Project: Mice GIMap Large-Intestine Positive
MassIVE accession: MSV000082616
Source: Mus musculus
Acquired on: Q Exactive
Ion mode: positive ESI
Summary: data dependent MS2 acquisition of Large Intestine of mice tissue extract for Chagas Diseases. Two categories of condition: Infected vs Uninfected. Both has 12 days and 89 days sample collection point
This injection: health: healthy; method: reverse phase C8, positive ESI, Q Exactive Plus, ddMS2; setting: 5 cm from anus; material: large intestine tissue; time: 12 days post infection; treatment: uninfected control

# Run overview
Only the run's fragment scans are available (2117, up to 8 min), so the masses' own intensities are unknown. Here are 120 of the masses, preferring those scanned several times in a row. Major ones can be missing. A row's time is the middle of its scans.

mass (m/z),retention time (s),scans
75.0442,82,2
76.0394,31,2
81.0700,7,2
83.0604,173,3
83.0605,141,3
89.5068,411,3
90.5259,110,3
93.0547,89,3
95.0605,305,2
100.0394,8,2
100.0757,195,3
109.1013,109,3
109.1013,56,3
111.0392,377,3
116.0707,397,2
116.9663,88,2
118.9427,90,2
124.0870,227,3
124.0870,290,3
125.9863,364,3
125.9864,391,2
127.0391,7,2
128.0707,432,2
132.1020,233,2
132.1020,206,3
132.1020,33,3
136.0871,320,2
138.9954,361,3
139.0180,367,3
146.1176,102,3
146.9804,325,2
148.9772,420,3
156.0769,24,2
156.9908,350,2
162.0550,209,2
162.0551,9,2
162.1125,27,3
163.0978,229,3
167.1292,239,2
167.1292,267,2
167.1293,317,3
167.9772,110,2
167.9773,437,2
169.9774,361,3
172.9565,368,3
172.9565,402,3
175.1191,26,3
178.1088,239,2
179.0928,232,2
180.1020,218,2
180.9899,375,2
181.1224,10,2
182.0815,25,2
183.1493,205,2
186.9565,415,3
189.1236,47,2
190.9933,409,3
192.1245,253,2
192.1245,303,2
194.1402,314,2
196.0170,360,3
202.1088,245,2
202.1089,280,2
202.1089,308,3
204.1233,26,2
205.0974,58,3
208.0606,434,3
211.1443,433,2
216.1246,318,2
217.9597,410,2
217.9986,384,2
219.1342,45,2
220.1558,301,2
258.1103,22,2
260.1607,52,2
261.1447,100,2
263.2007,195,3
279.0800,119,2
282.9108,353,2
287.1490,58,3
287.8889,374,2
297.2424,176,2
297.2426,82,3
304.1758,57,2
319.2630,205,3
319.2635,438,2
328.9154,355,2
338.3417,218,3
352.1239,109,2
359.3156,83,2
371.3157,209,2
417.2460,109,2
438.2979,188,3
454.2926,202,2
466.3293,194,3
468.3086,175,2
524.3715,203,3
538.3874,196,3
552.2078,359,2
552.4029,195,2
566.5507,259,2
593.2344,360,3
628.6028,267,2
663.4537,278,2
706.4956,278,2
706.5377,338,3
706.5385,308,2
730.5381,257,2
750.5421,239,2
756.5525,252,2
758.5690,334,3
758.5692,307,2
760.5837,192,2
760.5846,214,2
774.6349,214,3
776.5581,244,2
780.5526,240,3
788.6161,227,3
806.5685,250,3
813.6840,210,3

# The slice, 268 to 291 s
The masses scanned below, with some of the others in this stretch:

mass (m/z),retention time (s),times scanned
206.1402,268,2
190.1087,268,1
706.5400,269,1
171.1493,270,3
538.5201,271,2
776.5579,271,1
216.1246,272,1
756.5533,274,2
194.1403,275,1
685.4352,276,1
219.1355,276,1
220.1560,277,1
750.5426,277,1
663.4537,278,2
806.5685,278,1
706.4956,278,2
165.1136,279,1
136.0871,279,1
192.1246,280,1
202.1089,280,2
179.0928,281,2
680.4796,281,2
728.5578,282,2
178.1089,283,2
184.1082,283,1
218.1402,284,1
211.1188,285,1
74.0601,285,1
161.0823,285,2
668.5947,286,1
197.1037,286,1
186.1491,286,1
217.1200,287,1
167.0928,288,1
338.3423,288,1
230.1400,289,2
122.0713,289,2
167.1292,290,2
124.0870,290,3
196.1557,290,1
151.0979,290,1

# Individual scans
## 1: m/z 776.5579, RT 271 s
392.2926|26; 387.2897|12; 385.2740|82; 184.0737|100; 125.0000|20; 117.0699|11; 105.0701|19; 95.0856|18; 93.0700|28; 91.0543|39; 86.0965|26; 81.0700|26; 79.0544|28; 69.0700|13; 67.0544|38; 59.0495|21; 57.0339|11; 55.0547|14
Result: Fragments: 385.2740 C25H37O3+, 184.0737 C5H15NO4P+, 93.0700 C7H9+, 91.0543 C7H7+, 79.0544 C6H7+, 67.0544 C5H7+. Ion formula probably C45H79NO7P+. (p = 0.85)

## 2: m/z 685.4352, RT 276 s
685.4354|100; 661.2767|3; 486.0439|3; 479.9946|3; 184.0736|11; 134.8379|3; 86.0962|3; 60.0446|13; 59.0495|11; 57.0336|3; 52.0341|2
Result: Fragments with one fitting formula: 86.0962 C5H12N+, 60.0446 C2H6NO+, 59.0495 C3H7O+, 57.0336 C3H5O+.

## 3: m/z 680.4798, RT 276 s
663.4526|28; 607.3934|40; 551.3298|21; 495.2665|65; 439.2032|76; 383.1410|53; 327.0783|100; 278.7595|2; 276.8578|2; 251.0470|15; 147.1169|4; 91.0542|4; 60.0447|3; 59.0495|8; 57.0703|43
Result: Assigned ions: 495.2665 C30H40O4P+, 439.2032 C26H32O4P+, 383.1410 C22H24O4P+, 327.0783 C18H16O4P+. Likely Tris(2,4-di-tert-butylphenyl)phosphate, CC(C)(C)c1ccc(OP(=O)(Oc2ccc(C(C)(C)C)cc2C(C)(C)C)Oc2ccc(C(C)(C)C)cc2C(C)(C)C)c(C(C)(C)C)c1 (C42H63O4P, [M+NH4]+). (p = 0.72).
Candidates for C42H63O4P [M+NH4]+, with the chance of each:
  Tris(2,4-di-tert-butylphenyl)phosphate, CC(C)(C)c1ccc(OP(=O)(Oc2ccc(C(C)(C)C)cc2C(C)(C)C)Oc2ccc(C(C)(C)C)cc2C(C)(C)C)c(C(C)(C)C)c1 (0.72)
  none of these (0.28)

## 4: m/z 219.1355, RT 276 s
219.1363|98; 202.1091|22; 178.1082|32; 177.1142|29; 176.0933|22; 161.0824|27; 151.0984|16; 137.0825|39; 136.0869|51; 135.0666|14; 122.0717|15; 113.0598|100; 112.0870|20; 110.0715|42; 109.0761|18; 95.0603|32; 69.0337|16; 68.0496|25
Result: Fragment formulas: 178.1082 C8H12N5+, 161.0824 C8H9N4+, 137.0825 C6H9N4+, 136.0869 C7H10N3+, 110.0715 C5H8N3+, 95.0603 C5H7N2+. Ion formula probably C10H15N6+. (p = 0.57)

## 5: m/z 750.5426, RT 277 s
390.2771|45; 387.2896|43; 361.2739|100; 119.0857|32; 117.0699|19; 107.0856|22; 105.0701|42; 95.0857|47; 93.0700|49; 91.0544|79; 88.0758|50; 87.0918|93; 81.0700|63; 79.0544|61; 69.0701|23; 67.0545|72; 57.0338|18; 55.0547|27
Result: Ion formula probably C41H78NNaO7P+. This ion alone may not settle the call. (p = 0.89)

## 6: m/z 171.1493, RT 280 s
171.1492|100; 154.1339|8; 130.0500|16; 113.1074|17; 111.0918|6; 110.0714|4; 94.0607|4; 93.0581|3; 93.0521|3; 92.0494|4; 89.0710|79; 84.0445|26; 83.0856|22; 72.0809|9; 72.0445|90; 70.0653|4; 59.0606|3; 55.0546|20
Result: Assigned product ions: 89.0710 C3H9N2O+, 84.0445 C4H6NO+, 72.0445 C3H6NO+. C9H19N2O+; most likely C9H18N2O as [M+H]+. No structure assigned. (p = 0.87).
Candidates for C9H18N2O [M+H]+, with the chance of each:
  3-Cyclohexyl-1,1-dimethylurea, CN(C)C(=O)NC1CCCCC1 (0.27)
  none of these (0.73)

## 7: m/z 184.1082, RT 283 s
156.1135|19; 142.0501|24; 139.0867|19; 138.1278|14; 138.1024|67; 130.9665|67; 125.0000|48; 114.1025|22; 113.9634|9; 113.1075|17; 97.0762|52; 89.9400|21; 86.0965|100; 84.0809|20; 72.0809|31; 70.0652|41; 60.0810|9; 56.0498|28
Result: Fragment formulas: 138.1024 C7H12N3+, 97.0762 C5H9N2+, 86.0965 C5H12N+. C8H14N3O2+; most likely C8H13N3O2 as [M+H]+. No structure assigned. (p = 0.72).
Candidates for C8H13N3O2 [M+H]+, with the chance of each:
  2-(dimethylamino)-3-(1H-imidazol-5-yl)propanoic acid, CN(C)C(Cc1cnc[nH]1)C(=O)O (0.06)
  2-[2-(1H-imidazol-5-yl)ethylamino]propanoic acid, CC(NCCc1cnc[nH]1)C(=O)O (0.04)
  none of these (0.90)

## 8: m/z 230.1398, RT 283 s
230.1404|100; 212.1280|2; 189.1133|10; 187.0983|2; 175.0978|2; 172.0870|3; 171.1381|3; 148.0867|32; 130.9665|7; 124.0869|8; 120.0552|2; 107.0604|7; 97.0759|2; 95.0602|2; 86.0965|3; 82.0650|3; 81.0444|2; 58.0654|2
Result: Fragment formulas: 189.1133 C10H13N4+, 148.0867 C8H10N3+, 124.0869 C6H10N3+. Ion formula probably C12H16N5+. (p = 0.75)

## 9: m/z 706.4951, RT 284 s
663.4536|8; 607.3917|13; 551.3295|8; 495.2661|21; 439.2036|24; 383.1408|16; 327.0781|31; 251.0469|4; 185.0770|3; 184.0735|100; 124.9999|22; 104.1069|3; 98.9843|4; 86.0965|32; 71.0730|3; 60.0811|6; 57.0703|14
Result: Fragments with one fitting formula: 86.0965 C5H12N+, 60.0811 C3H10N+, 57.0703 C4H9+.

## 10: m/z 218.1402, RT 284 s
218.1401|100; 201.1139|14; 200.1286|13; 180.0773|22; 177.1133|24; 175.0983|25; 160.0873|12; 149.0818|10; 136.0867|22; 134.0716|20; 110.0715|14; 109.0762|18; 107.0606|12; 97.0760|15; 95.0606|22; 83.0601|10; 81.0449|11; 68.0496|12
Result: Ion formula C11H16N5+; adduct and structure open. A better scan would help confirm this. (p = 0.93)

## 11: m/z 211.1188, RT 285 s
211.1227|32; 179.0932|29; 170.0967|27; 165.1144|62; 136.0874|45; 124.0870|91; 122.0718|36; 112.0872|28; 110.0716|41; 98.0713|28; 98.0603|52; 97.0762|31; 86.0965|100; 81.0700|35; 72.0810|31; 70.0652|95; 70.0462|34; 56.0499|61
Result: Fragment formulas: 124.0870 C6H10N3+, 86.0965 C5H12N+, 70.0652 C4H8N+. Ion formula probably C9H15N4O2+. (p = 0.51)

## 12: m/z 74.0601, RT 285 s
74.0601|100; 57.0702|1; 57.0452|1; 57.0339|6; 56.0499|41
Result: Fragment formulas: 57.0339 C3H5O+, 56.0499 C3H6N+. Tentatively Aminoacetone, CC(=O)CN (C3H7NO, [M+H]+). (p = 0.52).
Candidates for C3H7NO [M+H]+, with the chance of each:
  Aminoacetone, CC(=O)CN (0.52)
  none of these (0.48)

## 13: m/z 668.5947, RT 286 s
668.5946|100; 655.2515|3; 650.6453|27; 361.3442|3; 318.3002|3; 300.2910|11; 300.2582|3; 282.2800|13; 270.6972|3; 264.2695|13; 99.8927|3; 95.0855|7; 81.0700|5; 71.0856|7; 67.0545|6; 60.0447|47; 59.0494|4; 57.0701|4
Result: Tentatively the lipid Cer 42:3;O2 (C42H79NO3, [M+Na]+). A better scan would help confirm this. (p = 0.68)

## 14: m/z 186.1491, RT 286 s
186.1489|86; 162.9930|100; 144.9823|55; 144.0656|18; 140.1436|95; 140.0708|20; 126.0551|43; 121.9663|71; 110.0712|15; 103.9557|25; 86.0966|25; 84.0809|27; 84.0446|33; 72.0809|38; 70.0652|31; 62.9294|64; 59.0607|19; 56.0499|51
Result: Assigned ions: 140.1436 C9H18N+, 72.0809 C4H10N+, 56.0499 C3H6N+. Ion formula C10H20NO2+; adduct and structure open.

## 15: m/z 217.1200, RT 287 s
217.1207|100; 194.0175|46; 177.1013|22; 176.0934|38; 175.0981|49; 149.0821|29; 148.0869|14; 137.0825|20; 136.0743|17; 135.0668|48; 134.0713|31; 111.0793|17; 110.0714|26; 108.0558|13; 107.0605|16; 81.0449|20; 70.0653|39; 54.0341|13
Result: Ion formula probably C10H13N6+. A better scan would help confirm this. (p = 0.74)

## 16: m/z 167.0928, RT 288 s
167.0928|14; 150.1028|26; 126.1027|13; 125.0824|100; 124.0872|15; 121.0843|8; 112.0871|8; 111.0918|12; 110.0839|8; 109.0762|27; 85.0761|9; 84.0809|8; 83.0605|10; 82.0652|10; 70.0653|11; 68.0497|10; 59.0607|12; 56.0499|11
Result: C7H11N4O+; most likely C7H10N4O as [M+H]+. No structure assigned. (p = 0.89). Likely class: Organonitrogen compounds.
Candidates for C7H10N4O [M+H]+, with the chance of each:
  CC(=O)Nc1nc(C)nc(C)n1 (in silico) (0.09)
  CC(=O)Nc1nnc(C)c(C)n1 (in silico) (0.05)
  N-(4-amino-2-methylpyrimidin-5-yl)acetamide, CC(=O)Nc1cnc(C)nc1N (0.04)
  none of these (0.82)

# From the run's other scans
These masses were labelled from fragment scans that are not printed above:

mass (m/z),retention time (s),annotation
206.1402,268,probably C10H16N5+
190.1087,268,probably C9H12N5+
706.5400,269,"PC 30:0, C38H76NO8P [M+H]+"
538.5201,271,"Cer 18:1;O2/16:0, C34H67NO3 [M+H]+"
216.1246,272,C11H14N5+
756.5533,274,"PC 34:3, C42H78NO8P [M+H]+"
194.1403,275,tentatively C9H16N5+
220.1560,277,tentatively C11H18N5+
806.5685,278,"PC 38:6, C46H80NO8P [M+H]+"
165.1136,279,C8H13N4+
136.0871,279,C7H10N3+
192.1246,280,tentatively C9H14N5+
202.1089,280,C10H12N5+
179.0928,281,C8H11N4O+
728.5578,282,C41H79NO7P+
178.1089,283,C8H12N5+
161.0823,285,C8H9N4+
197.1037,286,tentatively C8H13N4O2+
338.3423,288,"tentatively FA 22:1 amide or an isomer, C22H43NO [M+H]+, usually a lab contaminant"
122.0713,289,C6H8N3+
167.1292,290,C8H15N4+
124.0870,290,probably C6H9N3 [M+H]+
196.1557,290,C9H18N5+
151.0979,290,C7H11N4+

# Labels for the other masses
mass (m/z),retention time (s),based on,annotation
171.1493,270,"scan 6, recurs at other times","probably C9H18N2O [M+H]+ (perhaps background, or a peak's tail)"
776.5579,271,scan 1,tentatively C45H79NO7P+
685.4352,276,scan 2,not assigned
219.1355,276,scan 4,tentatively C10H15N6+
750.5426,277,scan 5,tentatively C41H78NNaO7P+
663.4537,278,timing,"probably [M+H]+ of the molecule that gives 680.4796 (likely Tris(2,4-di-tert-butylphenyl)phosphate), usually a lab contaminant"
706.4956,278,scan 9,not assigned
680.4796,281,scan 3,"likely Tris(2,4-di-tert-butylphenyl)phosphate, C42H63O4P [M+NH4]+, usually a lab contaminant"
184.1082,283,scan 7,probably C8H13N3O2 [M+H]+
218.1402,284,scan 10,probably C11H16N5+
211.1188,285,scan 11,tentatively C9H15N4O2+
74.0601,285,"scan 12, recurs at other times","tentatively Aminoacetone, C3H7NO [M+H]+ (perhaps background, or a peak's tail)"
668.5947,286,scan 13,"tentatively Cer 42:3;O2, C42H79NO3 [M+Na]+"
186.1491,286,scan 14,probably C10H20NO2+
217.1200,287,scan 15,tentatively C10H13N6+
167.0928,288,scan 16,probably C7H10N4O [M+H]+
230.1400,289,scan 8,tentatively C12H16N5+

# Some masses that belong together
- At 281 s, 2 masses probably come from one molecule, likely Tris(2,4-di-tert-butylphenyl)phosphate (C42H63O4P), usually a lab contaminant: 680.4796 [M+NH4]+ and 663.4537 [M+H]+.